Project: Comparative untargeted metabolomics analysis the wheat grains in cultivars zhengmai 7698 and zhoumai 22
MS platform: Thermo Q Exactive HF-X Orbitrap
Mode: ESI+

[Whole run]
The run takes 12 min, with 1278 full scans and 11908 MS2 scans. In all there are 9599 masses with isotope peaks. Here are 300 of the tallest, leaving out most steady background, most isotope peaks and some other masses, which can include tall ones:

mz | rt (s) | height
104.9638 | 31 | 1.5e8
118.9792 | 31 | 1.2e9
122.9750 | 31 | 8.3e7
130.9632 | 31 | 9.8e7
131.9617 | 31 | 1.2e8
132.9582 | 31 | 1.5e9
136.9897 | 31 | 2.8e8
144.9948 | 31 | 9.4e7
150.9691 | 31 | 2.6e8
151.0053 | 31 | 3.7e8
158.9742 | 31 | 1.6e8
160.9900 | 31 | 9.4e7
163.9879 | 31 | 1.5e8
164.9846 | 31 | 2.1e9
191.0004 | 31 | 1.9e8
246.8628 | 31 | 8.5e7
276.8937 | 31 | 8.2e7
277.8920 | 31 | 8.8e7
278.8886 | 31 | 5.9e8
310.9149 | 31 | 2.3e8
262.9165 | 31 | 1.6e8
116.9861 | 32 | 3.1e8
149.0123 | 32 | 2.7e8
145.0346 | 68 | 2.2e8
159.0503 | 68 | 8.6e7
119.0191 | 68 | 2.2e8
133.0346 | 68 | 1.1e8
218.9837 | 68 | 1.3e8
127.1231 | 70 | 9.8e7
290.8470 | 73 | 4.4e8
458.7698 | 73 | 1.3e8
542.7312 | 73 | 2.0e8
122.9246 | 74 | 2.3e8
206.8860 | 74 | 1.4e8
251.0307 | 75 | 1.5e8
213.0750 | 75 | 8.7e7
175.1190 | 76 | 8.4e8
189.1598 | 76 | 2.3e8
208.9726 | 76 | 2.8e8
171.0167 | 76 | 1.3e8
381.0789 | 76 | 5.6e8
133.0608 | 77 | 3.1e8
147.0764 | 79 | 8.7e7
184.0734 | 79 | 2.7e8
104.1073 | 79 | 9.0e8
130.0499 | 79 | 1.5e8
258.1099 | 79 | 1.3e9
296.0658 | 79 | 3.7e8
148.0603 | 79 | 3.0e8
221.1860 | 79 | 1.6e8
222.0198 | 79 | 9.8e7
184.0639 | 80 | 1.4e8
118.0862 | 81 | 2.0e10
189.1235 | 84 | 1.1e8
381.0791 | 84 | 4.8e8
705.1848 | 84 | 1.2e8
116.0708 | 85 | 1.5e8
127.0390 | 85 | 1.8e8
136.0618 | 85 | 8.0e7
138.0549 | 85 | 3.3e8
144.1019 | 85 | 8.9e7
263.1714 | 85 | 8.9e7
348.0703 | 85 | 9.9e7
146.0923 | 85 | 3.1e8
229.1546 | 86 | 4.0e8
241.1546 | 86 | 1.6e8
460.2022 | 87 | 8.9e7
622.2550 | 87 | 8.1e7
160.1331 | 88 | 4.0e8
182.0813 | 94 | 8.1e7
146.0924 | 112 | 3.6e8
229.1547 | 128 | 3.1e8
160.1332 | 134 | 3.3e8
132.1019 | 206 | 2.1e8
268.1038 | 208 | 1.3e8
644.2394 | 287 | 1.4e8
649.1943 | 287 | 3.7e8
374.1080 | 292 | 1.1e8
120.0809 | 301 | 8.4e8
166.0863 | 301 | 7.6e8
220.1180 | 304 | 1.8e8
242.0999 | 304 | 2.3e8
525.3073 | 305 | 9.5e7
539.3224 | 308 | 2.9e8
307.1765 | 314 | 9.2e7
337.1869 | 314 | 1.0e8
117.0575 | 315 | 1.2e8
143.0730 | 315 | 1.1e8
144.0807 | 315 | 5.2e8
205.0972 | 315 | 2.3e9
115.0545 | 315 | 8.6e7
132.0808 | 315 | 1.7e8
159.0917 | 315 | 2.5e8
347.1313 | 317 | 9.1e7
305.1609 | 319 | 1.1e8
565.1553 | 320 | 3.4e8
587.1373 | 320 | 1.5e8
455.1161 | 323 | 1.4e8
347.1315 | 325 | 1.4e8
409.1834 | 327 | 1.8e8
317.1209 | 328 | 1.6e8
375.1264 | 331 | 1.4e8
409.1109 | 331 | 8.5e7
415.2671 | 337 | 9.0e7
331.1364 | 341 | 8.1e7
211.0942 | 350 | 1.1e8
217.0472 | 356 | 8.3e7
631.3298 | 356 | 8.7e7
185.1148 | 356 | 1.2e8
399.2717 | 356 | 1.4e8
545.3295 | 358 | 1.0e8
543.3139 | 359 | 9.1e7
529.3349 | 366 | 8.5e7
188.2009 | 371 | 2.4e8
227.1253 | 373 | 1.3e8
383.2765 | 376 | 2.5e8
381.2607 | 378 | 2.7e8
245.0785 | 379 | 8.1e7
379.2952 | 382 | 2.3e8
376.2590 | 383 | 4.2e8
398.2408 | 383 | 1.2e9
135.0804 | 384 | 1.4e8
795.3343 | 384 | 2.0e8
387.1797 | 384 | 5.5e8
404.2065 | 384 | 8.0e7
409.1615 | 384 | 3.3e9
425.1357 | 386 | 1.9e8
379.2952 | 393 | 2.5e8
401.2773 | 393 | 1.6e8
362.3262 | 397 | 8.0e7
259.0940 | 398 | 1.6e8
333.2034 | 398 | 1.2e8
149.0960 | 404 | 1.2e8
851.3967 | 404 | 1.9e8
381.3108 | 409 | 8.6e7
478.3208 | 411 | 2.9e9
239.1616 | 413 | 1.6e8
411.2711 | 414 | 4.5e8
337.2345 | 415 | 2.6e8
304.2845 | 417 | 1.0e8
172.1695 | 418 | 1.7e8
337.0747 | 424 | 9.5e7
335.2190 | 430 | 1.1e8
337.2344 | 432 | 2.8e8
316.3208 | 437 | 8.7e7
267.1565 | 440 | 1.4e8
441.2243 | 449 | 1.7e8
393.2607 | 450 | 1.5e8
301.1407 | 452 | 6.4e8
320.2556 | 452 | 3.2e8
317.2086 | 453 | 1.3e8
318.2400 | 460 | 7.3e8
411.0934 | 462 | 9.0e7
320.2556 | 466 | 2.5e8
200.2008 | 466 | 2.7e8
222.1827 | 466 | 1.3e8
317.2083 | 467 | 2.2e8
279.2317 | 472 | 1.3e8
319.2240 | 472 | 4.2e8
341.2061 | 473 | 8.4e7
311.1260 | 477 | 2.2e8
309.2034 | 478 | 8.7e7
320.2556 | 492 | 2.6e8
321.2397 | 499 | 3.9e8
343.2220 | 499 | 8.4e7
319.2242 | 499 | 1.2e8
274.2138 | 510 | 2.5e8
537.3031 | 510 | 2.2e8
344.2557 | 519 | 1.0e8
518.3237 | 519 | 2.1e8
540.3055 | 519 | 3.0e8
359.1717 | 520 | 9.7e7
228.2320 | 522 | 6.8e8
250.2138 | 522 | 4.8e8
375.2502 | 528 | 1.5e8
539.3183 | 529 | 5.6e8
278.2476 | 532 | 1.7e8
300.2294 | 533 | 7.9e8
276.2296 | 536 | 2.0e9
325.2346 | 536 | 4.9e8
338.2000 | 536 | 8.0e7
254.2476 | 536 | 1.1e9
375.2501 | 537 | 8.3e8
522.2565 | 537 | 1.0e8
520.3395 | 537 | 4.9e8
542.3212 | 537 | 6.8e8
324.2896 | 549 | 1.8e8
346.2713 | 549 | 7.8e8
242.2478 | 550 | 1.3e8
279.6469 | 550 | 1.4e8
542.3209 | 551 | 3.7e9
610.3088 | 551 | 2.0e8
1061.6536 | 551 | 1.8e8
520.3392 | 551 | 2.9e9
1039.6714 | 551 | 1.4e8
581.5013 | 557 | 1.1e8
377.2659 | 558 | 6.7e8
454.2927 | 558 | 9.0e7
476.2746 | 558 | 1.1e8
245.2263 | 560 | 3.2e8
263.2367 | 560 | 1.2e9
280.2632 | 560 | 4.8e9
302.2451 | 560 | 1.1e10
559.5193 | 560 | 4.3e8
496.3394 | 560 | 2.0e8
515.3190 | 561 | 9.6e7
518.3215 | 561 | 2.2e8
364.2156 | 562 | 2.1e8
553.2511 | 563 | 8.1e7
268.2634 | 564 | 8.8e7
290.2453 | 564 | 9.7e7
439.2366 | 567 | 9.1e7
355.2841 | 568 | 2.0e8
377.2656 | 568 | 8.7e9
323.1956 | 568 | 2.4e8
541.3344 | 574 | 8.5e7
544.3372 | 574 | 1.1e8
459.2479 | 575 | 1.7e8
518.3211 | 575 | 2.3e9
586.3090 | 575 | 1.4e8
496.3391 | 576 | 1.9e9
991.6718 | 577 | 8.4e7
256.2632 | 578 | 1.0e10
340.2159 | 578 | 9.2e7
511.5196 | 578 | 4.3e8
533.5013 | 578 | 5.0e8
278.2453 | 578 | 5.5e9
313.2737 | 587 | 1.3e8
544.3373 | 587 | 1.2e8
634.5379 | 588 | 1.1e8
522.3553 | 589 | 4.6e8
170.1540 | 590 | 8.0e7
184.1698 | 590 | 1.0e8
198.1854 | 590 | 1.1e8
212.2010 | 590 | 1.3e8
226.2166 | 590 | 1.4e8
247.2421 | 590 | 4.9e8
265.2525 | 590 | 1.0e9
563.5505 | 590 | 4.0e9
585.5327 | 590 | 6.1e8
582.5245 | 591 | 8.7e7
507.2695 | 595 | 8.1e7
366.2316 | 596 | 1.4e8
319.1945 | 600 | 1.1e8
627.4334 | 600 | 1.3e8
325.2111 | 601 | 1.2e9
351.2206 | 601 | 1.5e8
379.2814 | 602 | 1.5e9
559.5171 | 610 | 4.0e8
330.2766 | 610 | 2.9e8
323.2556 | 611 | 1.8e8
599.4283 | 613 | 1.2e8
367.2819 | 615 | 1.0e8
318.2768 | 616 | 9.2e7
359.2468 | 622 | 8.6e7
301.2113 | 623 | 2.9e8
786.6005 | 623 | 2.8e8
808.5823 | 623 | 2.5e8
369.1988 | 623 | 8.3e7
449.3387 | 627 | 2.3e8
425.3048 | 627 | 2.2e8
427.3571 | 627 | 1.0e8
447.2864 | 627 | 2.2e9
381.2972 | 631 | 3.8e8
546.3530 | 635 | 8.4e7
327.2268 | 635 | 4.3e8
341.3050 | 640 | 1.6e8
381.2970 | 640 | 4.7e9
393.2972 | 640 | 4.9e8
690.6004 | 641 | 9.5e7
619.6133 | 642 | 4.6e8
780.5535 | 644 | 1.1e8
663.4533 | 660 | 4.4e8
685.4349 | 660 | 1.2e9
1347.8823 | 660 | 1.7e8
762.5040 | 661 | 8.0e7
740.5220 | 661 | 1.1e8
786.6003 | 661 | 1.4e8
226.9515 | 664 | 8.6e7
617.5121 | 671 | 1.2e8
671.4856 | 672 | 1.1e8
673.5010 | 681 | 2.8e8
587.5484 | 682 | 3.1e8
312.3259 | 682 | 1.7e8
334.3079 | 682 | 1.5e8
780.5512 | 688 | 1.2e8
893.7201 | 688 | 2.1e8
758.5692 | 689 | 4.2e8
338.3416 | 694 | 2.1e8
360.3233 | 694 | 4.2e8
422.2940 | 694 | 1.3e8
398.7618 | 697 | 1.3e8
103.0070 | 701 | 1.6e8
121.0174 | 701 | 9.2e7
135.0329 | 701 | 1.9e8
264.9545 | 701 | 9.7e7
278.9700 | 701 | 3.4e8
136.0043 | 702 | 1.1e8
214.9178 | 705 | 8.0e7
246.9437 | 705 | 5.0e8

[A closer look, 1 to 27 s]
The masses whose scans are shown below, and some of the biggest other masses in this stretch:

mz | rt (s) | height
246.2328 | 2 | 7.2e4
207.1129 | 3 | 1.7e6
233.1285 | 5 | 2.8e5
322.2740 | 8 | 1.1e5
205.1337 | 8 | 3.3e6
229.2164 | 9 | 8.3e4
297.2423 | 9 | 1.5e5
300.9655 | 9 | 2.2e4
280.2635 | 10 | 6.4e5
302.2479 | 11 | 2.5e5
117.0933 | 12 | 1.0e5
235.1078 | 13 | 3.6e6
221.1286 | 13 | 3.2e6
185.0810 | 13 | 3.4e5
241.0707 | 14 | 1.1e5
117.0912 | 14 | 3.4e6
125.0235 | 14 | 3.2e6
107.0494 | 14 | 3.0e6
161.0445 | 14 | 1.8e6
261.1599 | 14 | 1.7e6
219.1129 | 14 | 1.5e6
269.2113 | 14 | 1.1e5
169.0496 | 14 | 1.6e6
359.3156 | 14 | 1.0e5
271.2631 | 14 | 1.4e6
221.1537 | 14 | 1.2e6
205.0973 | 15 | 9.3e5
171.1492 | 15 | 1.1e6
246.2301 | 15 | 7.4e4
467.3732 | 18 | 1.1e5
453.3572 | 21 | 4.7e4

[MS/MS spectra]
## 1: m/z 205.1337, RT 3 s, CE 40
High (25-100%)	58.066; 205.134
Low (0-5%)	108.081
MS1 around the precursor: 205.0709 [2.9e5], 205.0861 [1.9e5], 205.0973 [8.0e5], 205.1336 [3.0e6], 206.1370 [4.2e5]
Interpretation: Ion C12H17N2O+, likely [M+H]+ of C12H16N2O; structure open. Confidence 0.90.
Possible structures for C12H16N2O [M+H]+ (probability): N-Methylcytisine, CN1CC2CC(C1)c1cccc(=O)n1C2, p=0.48; none of these, p=0.52
Peak assignments: 205.134 precursor; 108.081 C7H10N+ (C5H7NO lost); 58.066 C3H8N+ (C9H9NO lost)

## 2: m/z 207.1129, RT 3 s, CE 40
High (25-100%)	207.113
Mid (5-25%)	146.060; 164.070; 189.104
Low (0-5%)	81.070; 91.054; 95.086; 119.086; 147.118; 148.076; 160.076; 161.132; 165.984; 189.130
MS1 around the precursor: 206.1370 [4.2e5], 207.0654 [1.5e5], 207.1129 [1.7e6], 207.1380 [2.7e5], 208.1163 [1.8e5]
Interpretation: Ion C11H15N2O2+, likely [M+H]+ of C11H14N2O2; structure open. Confidence 0.97.
Peak assignments: 207.113 precursor; 189.104 C11H13N2O+ (H2O lost); 164.070 C9H10NO2+ (C2H5N lost); 160.076 C10H10NO+ (CH5NO lost); 148.076 C9H10NO+ (C2H5NO lost); 146.060 C9H8NO+ (C2H7NO lost); 119.086 C9H11+ (C2H4N2O2 lost); 95.086 C7H11+ (C4H4N2O2 lost); 91.054 C7H7+ (C4H8N2O2 lost); 81.070 C6H9+ (C5H6N2O2 lost)

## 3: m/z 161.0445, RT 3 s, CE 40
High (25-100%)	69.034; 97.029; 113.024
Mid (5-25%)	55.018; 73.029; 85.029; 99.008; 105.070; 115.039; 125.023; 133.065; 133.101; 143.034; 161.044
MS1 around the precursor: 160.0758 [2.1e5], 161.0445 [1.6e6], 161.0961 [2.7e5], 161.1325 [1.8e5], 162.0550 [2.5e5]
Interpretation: Composition C6H9O5+; not identified further. Confidence 1.00.
Peak assignments: 161.044 precursor; 143.034 C6H7O4+ (H2O lost); 125.023 C6H5O3+ (2 H2O lost); 115.039 C5H7O3+ (CH2O2 lost); 113.024 C5H5O3+ (CH4O2 lost); 99.008 C4H3O3+ (C2H6O2 lost); 97.029 C5H5O2+ (CH2O2 + H2O lost); 85.029 C4H5O2+ (C2H4O3 lost); 73.029 C3H5O2+ (C3H4O3 lost); 69.034 C4H5O+ (C2H4O4 lost); 55.018 C3H3O+ (C3H6O4 lost)

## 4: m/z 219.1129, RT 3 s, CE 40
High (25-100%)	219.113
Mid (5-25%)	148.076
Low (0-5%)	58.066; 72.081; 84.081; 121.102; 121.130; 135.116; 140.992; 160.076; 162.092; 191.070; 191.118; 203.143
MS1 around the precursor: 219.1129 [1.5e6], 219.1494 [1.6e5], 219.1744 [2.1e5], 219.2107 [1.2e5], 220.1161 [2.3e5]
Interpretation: Tentatively N-Formylcytisine, O=CN1CC2CC(C1)c1cccc(=O)n1C2 (C12H14N2O2, [M+H]+). Confidence 0.53.
Possible structures for C12H14N2O2 [M+H]+ (probability): N-Formylcytisine, O=CN1CC2CC(C1)c1cccc(=O)n1C2, p=0.53; O=CN1CC2Cc3cccc(=O)n3C(C2)C1, p=0.04; none of these, p=0.43
Peak assignments: 219.113 precursor; 191.118 C11H15N2O+ (CO lost); 162.092 C10H12NO+ (C2H3NO lost); 160.076 C10H10NO+ (C2H5NO lost); 148.076 C9H10NO+ (C3H5NO lost); 135.116 C10H15+ (C2N2O2 lost); 121.102 C9H13+ (C3H2N2O2 lost); 84.081 C5H10N+ (C7H5NO2 lost); 72.081 C4H10N+ (C8H5NO2 lost); 58.066 C3H8N+ (C9H7NO2 lost)

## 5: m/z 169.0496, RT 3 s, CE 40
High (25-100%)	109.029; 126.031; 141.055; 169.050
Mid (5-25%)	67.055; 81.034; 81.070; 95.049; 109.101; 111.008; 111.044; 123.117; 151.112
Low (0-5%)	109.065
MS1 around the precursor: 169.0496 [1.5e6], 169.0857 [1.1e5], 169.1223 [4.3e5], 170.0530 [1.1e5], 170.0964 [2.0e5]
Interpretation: Ion C8H9O4+, likely [M+H]+ of C8H8O4; structure open. Confidence 0.81.
Peak assignments: 169.050 precursor; 141.055 C7H9O3+ (CO lost); 126.031 C6H6O3+•; 111.044 C6H7O2+ (C2H2O2 lost); 111.008 C5H3O3+ (C3H6O lost); 109.029 C6H5O2+ (C2H4O2 lost); 95.049 C6H7O+ (C2H2O3 lost); 81.070 C6H9+ (C2O4 lost); 81.034 C5H5O+ (C3H4O3 lost); 67.055 C5H7+ (C3H2O4 lost)

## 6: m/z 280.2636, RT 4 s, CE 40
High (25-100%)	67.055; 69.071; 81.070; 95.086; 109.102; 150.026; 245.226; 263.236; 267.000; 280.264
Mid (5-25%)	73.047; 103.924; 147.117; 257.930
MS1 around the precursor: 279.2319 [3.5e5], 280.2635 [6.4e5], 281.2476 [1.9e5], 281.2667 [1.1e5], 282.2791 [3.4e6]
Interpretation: Composition C18H34NO+; not identified further. Confidence 1.00.
Peak assignments: 280.264 precursor; 245.226 C18H29+ (H2O + NH3 lost); 147.117 C11H15+; 109.102 C8H13+ (C10H21NO lost); 95.086 C7H11+ (C11H23NO lost); 81.070 C6H9+ (C12H25NO lost); 69.071 C5H9+; 67.055 C5H7+

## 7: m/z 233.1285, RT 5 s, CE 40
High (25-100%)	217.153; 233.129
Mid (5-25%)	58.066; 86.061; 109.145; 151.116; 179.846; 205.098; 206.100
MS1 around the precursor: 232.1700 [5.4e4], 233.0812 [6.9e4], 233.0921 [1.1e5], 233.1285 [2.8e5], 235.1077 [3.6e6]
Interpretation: Ion formula probably C13H17N2O2+. The spectrum may be mixed.

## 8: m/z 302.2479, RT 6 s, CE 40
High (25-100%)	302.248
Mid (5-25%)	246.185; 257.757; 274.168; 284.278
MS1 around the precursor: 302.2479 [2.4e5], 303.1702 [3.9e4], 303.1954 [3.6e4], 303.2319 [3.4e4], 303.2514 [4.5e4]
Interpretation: Ion formula probably C20H32NO+.

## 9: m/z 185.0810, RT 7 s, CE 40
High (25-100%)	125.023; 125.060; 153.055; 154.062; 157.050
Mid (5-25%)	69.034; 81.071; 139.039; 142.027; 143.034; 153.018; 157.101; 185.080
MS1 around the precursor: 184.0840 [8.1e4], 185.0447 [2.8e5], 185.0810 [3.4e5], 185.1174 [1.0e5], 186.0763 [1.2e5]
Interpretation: Tentatively 3,4,5-Trimethoxyphenol, COc1cc(O)cc(OC)c1OC or a related isomer (C9H12O4, [M+H]+). Confidence 0.54. The spectrum may be mixed.
Possible structures for C9H12O4 [M+H]+ (probability): 3,4,5-Trimethoxyphenol, COc1cc(O)cc(OC)c1OC, p=0.47; 2,4,5-trimethoxyphenol, COc1cc(OC)c(OC)cc1O, p=0.08; 2,4,6-Trimethoxyphenol, COc1cc(OC)c(O)c(OC)c1, p=0.05; 2,3,5-trimethoxyphenol, COc1cc(O)c(OC)c(OC)c1, p=0.03; none of these, p=0.37
Peak assignments: 185.080 precursor; 157.050 C7H9O4+ (C2H4 lost); 153.055 C8H9O3+ (CH4O lost); 143.034 C6H7O4+ (C3H6 lost); 142.027 C6H6O4+•; 139.039 C7H7O3+ (C2H6O lost); 125.060 C7H9O2+ (C2H4O2 lost); 125.023 C6H5O3+ (C3H8O lost); 81.071 C6H9+ (C3H4O4 lost); 69.034 C4H5O+ (C5H8O3 lost)

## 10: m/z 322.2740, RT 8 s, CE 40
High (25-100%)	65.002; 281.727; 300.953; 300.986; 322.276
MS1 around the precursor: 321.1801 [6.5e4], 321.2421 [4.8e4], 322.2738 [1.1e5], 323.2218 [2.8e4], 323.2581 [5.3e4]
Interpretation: Ion formula probably C20H36NO2+. Much of the strong signal is not assigned to this ion.

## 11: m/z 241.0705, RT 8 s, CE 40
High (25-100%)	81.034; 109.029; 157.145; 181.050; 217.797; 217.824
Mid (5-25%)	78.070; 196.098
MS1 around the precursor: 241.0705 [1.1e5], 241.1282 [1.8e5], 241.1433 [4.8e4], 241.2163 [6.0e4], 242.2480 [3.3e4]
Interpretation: Composition C11H13O6+; not identified further. This scan alone may not settle the call. Much of the strong signal is not assigned to this ion. The spectrum may be mixed.

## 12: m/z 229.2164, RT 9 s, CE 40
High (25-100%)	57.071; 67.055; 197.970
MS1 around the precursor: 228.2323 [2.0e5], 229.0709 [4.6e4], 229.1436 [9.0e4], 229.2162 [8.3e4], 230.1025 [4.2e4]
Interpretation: Ion C14H29O2+, likely [M+H]+ of C14H28O2; structure open. Confidence 0.78. The spectrum may be mixed.
Peak assignments: 67.055 C5H7+; 57.071 C4H9+ (C10H20O2 lost)

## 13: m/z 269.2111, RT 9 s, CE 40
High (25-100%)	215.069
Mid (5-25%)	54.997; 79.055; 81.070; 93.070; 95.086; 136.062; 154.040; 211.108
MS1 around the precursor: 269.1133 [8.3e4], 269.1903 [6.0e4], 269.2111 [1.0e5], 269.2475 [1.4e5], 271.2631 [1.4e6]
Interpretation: Ion formula probably C16H29O3+. The call may need more than this one scan. Much of the strong signal is not assigned to this ion. The spectrum may be mixed.

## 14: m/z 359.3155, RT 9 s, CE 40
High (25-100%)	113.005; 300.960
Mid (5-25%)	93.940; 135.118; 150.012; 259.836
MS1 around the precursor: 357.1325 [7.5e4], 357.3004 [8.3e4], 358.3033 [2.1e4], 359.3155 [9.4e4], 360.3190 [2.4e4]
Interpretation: Ion formula probably C21H43O4+. Much of the strong signal is not assigned to this ion.

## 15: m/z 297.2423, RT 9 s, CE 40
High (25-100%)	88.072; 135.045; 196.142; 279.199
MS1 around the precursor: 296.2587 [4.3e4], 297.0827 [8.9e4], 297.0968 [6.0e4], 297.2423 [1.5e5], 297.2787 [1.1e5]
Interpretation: Ion formula probably C18H33O3+. Much of the strong signal is not assigned to this ion. The spectrum may be mixed.

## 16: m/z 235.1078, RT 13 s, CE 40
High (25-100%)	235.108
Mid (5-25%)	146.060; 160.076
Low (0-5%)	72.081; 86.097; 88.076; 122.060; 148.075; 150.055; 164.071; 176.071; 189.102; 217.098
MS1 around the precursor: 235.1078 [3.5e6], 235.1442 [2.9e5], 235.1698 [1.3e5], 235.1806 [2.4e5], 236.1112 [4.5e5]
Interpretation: Ion C12H15N2O3+, likely [M+H]+ of C12H14N2O3; structure open. Confidence 0.89.
Possible structures for C12H14N2O3 [M+H]+ (probability): O=C(CO)NCCc1c[nH]c2ccc(O)cc12 (in silico), p=0.05; O=C(O)N1CC2CC(C1)c1cccc(=O)n1C2 (in silico), p=0.03; O=C(O)C1NCC2CC1Cn1c2cccc1=O (in silico), p=0.03; none of these, p=0.89
Peak assignments: 235.108 precursor; 217.098 C12H13N2O2+ (H2O lost); 189.102 C11H13N2O+ (CH2O2 lost); 176.071 C10H10NO2+ (C2H5NO lost); 164.071 C9H10NO2+ (C3H5NO lost); 160.076 C10H10NO+ (C2H5NO2 lost); 150.055 C8H8NO2+ (C4H7NO lost); 146.060 C9H8NO+ (C3H7NO2 lost); 122.060 C7H8NO+ (C5H7NO2 lost); 88.076 C4H10NO+ (C8H5NO2 lost); 72.081 C4H10N+ (C8H5NO3 lost)

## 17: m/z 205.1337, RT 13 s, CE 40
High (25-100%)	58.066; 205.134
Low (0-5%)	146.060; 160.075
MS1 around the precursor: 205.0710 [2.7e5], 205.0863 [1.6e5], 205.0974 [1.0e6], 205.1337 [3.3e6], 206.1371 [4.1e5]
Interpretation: Ion C12H17N2O+, likely [M+H]+ of C12H16N2O; structure open. Confidence 0.88.
Possible structures for C12H16N2O [M+H]+ (probability): N-Methylcytisine, CN1CC2CC(C1)c1cccc(=O)n1C2, p=0.47; none of these, p=0.53
Peak assignments: 205.134 precursor; 160.075 C10H10NO+ (C2H7N lost); 146.060 C9H8NO+ (C3H9N lost); 58.066 C3H8N+ (C9H9NO lost)

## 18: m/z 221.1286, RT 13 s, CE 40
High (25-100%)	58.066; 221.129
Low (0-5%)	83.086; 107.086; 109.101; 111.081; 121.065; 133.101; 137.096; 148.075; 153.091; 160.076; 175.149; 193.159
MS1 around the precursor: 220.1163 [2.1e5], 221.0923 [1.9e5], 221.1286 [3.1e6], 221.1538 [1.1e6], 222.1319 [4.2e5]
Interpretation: Ion C12H17N2O2+, likely [M+H]+ of C12H16N2O2; structure open. Confidence 0.88.
Possible structures for C12H16N2O2 [M+H]+ (probability): O=c1cccc2n1CC1CC2CN(CO)C1, p=0.43; C[N+]1([O-])CC2CC(C1)c1cccc(=O)n1C2, p=0.04; none of these, p=0.53
Peak assignments: 221.129 precursor; 160.076 C10H10NO+ (C2H7NO lost); 153.091 C9H13O2+ (C3H4N2 lost); 148.075 C9H10NO+ (C3H7NO lost); 137.096 C9H13O+ (C3H4N2O lost); 133.101 C10H13+ (C2H4N2O2 lost); 121.065 C8H9O+ (C4H8N2O lost); 111.081 C7H11O+ (C5H6N2O lost); 109.101 C8H13+ (C4H4N2O2 lost); 107.086 C8H11+ (C4H6N2O2 lost); 83.086 C6H11+ (C6H6N2O2 lost); 58.066 C3H8N+ (C9H9NO2 lost)

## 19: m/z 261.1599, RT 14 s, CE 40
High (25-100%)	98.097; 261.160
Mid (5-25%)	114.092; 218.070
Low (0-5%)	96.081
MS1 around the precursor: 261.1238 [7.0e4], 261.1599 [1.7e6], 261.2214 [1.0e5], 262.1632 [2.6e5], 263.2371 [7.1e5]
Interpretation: Composition C15H21N2O2+; not identified further. Confidence 1.00.
Peak assignments: 261.160 precursor; 114.092 C6H12NO+ (C9H9NO lost); 98.097 C6H12N+ (C9H9NO2 lost); 96.081 C6H10N+ (C9H11NO2 lost)

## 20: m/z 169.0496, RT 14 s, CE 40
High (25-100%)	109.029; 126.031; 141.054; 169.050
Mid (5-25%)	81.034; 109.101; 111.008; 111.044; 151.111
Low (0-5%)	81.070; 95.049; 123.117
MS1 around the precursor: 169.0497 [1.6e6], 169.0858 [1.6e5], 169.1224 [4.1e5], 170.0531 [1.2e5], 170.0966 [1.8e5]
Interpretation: Ion C8H9O4+, likely [M+H]+ of C8H8O4; structure open. Confidence 0.82.
Peak assignments: 169.050 precursor; 141.054 C7H9O3+ (CO lost); 126.031 C6H6O3+•; 111.044 C6H7O2+ (C2H2O2 lost); 111.008 C5H3O3+ (C3H6O lost); 109.029 C6H5O2+ (C2H4O2 lost); 95.049 C6H7O+ (C2H2O3 lost); 81.070 C6H9+ (C2O4 lost); 81.034 C5H5O+ (C3H4O3 lost)

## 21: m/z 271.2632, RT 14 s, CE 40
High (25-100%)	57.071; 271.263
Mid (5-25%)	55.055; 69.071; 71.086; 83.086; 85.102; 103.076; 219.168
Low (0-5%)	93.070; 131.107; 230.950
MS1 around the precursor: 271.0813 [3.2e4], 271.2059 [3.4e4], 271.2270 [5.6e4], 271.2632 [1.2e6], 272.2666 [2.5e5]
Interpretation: Ion C17H35O2+, likely [M+H]+ of C17H34O2; structure open. Confidence 0.98. Likely class: Fatty Acyls.
Peak assignments: 271.263 precursor; 131.107 C7H15O2+ (C10H20 lost); 103.076 C5H11O2+ (C12H24 lost); 93.070 C7H9+; 85.102 C6H13+ (C11H22O2 lost); 83.086 C6H11+ (C11H24O2 lost); 71.086 C5H11+; 69.071 C5H9+; 57.071 C4H9+; 55.055 C4H7+

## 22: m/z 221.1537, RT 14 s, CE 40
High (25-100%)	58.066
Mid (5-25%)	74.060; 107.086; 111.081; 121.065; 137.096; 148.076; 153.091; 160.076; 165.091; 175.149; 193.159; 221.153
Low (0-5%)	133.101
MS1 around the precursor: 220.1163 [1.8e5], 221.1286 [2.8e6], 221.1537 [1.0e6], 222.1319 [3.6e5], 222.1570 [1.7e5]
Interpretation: Ion formula probably C14H21O2+. The spectrum may be mixed.

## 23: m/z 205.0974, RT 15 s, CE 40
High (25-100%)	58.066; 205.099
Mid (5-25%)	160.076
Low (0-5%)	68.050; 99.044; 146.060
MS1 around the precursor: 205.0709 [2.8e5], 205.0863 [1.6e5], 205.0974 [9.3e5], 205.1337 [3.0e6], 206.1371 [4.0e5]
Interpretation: Composition C11H13N2O2+; not identified further. Confidence 0.95.
Peak assignments: 205.099 precursor; 160.076 C10H10NO+ (CH3NO lost); 146.060 C9H8NO+ (C2H5NO lost); 99.044 C5H7O2+ (C6H6N2 lost); 68.050 C4H6N+ (C7H7NO2 lost); 58.066 C3H8N+ (C8H5NO2 lost)

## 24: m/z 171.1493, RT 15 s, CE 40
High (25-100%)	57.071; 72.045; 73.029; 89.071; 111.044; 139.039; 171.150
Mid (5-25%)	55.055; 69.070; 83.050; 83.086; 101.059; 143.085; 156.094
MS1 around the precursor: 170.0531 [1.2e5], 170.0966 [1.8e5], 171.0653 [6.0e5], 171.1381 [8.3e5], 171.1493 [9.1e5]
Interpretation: Ion formula probably C9H19N2O+. Confidence 0.79. The spectrum may be mixed.
Peak assignments: 171.150 precursor; 89.071 C3H9N2O+ (C6H10 lost); 83.086 C6H11+ (C3H8N2O lost); 83.050 C5H7O+ (C4H12N2 lost); 72.045 C3H6NO+ (C6H13N lost); 69.070 C5H9+ (C4H10N2O lost); 57.071 C4H9+ (C5H10N2O lost); 55.055 C4H7+ (C5H12N2O lost)

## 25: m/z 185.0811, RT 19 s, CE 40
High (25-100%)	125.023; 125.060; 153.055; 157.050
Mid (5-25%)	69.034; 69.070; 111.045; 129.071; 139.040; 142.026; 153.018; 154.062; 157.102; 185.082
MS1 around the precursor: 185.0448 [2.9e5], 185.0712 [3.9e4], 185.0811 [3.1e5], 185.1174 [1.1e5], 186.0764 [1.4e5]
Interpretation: Ion C9H13O4+, likely [M+H]+ of C9H12O4; structure open. Confidence 0.80. The spectrum may be mixed.
Peak assignments: 185.082 precursor; 157.050 C7H9O4+ (C2H4 lost); 154.062 C8H10O3+•; 153.055 C8H9O3+ (CH4O lost); 142.026 C6H6O4+•; 139.040 C7H7O3+ (C2H6O lost); 125.060 C7H9O2+ (C2H4O2 lost); 125.023 C6H5O3+ (C3H8O lost); 111.045 C6H7O2+ (C3H6O2 lost); 69.070 C5H9+ (C4H4O4 lost); 69.034 C4H5O+ (C5H8O3 lost)

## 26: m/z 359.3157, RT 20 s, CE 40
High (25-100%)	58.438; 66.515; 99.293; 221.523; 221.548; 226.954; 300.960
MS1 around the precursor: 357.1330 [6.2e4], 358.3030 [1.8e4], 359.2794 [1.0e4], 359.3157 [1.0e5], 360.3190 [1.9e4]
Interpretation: Ion formula probably C21H43O4+. Another ion of the same compound would help confirm this. Much of the strong signal is not assigned to this ion.

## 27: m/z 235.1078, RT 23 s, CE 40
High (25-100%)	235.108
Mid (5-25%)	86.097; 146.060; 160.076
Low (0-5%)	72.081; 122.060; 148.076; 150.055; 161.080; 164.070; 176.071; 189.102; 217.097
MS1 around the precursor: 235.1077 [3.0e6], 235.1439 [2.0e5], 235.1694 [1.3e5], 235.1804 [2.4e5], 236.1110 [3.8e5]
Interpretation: Ion C12H15N2O3+, likely [M+H]+ of C12H14N2O3; structure open. Confidence 0.89.
Possible structures for C12H14N2O3 [M+H]+ (probability): O=C(CO)NCCc1c[nH]c2ccc(O)cc12 (in silico), p=0.05; O=C(O)N1CC2CC(C1)c1cccc(=O)n1C2 (in silico), p=0.03; O=C(O)C1NCC2CC1Cn1c2cccc1=O (in silico), p=0.03; none of these, p=0.89
Peak assignments: 235.108 precursor; 217.097 C12H13N2O2+ (H2O lost); 189.102 C11H13N2O+ (CH2O2 lost); 176.071 C10H10NO2+ (C2H5NO lost); 160.076 C10H10NO+ (C2H5NO2 lost); 150.055 C8H8NO2+ (C4H7NO lost); 148.076 C9H10NO+ (C3H5NO2 lost); 146.060 C9H8NO+ (C3H7NO2 lost); 122.060 C7H8NO+ (C5H7NO2 lost); 72.081 C4H10N+ (C8H5NO3 lost)

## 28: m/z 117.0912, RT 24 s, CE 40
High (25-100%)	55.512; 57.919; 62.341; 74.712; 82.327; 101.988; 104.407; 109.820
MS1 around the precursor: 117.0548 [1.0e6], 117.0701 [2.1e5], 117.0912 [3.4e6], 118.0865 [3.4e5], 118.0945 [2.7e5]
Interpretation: Ion formula probably C6H13O2+. Possibly formed in the source. Much of the strong signal is not assigned to this ion.

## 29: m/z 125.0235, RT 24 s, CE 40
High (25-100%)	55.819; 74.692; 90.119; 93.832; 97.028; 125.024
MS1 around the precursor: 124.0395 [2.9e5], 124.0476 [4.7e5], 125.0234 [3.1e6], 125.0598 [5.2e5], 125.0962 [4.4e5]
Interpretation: Composition C6H5O3+; not identified further. Possibly formed in the source. Much of the strong signal is not assigned to this ion.

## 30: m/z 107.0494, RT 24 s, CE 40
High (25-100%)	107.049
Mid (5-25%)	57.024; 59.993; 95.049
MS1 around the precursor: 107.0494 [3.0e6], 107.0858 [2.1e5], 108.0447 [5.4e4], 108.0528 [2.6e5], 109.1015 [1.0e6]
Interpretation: Composition C7H7O+; not identified further. This scan alone may not settle the call.

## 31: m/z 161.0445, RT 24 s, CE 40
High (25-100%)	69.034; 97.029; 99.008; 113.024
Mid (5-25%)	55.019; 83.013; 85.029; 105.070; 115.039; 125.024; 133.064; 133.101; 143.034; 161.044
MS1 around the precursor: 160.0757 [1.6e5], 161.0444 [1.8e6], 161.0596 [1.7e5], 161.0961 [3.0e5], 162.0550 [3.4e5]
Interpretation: Composition C6H9O5+; not identified further. Confidence 1.00.
Peak assignments: 161.044 precursor; 143.034 C6H7O4+ (H2O lost); 125.024 C6H5O3+ (2 H2O lost); 115.039 C5H7O3+ (CH2O2 lost); 113.024 C5H5O3+ (CH4O2 lost); 99.008 C4H3O3+ (C2H6O2 lost); 97.029 C5H5O2+ (CH2O2 + H2O lost); 85.029 C4H5O2+ (C2H4O3 lost); 83.013 C4H3O2+ (C2H6O3 lost); 69.034 C4H5O+ (C2H4O4 lost); 55.019 C3H3O+ (C3H6O4 lost)

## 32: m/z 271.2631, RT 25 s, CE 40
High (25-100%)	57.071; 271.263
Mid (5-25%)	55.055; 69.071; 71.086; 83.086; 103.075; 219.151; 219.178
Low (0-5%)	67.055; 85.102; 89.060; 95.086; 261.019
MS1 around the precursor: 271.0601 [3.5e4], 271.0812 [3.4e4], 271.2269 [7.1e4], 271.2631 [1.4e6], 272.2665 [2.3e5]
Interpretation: Ion C17H35O2+, likely [M+H]+ of C17H34O2; structure open. Confidence 0.93.
Peak assignments: 271.263 precursor; 103.075 C5H11O2+ (C12H24 lost); 95.086 C7H11+; 85.102 C6H13+ (C11H22O2 lost); 83.086 C6H11+ (C11H24O2 lost); 71.086 C5H11+; 69.071 C5H9+; 67.055 C5H7+; 57.071 C4H9+; 55.055 C4H7+

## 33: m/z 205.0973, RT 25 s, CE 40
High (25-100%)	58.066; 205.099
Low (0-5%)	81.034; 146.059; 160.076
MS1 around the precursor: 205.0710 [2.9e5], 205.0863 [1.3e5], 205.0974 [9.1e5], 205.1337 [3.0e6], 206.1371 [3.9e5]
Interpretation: Composition C11H13N2O2+; not identified further. Confidence 0.95.
Peak assignments: 205.099 precursor; 160.076 C10H10NO+ (CH3NO lost); 81.034 C5H5O+ (C6H8N2O lost); 58.066 C3H8N+ (C8H5NO2 lost)

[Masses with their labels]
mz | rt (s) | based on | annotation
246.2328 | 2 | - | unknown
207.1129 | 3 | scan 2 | probably C11H14N2O2 [M+H]+
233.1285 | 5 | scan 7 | tentatively C13H17N2O2+ (the spectrum may be mixed)
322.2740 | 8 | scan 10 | tentatively C20H36NO2+ (the spectrum may be mixed)
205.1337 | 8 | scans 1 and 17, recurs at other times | probably C12H16N2O [M+H]+ (perhaps background, or a peak's tail)
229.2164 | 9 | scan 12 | probably C14H28O2 [M+H]+ (the spectrum may be mixed)
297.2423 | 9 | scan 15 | tentatively C18H33O3+ (the spectrum may be mixed)
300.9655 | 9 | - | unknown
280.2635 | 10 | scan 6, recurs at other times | C18H34NO+ (perhaps background, or a peak's tail)
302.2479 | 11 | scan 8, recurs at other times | tentatively C20H32NO+ (perhaps background, or a peak's tail)
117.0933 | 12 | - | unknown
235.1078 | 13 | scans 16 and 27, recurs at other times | probably C12H14N2O3 [M+H]+ (perhaps background, or a peak's tail)
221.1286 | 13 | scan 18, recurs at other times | probably C12H16N2O2 [M+H]+ (perhaps background, or a peak's tail)
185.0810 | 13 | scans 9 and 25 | tentatively 3,4,5-Trimethoxyphenol or an isomer, C9H12O4 [M+H]+ (the spectrum may be mixed)
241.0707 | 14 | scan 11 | probably C11H13O6+ (the spectrum may be mixed)
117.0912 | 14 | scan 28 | tentatively C6H13O2+ (the spectrum may be mixed)
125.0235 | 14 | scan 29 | probably C6H5O3+ (the spectrum may be mixed)
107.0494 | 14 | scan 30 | probably C7H7O+
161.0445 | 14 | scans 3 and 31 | C6H9O5+
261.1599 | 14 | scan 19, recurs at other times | C15H21N2O2+ (perhaps background, or a peak's tail)
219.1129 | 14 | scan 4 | tentatively N-Formylcytisine, C12H14N2O2 [M+H]+
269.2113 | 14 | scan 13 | tentatively C16H29O3+ (the spectrum may be mixed)
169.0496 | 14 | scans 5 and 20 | probably C8H8O4 [M+H]+
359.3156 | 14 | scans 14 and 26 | tentatively C21H43O4+ (the spectrum may be mixed)
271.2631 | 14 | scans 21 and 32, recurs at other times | probably C17H34O2 [M+H]+ (perhaps background, or a peak's tail)
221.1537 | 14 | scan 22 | tentatively C14H21O2+ (the spectrum may be mixed)
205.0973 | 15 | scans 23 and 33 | C11H13N2O2+
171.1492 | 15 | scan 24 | tentatively C9H19N2O+ (the spectrum may be mixed)
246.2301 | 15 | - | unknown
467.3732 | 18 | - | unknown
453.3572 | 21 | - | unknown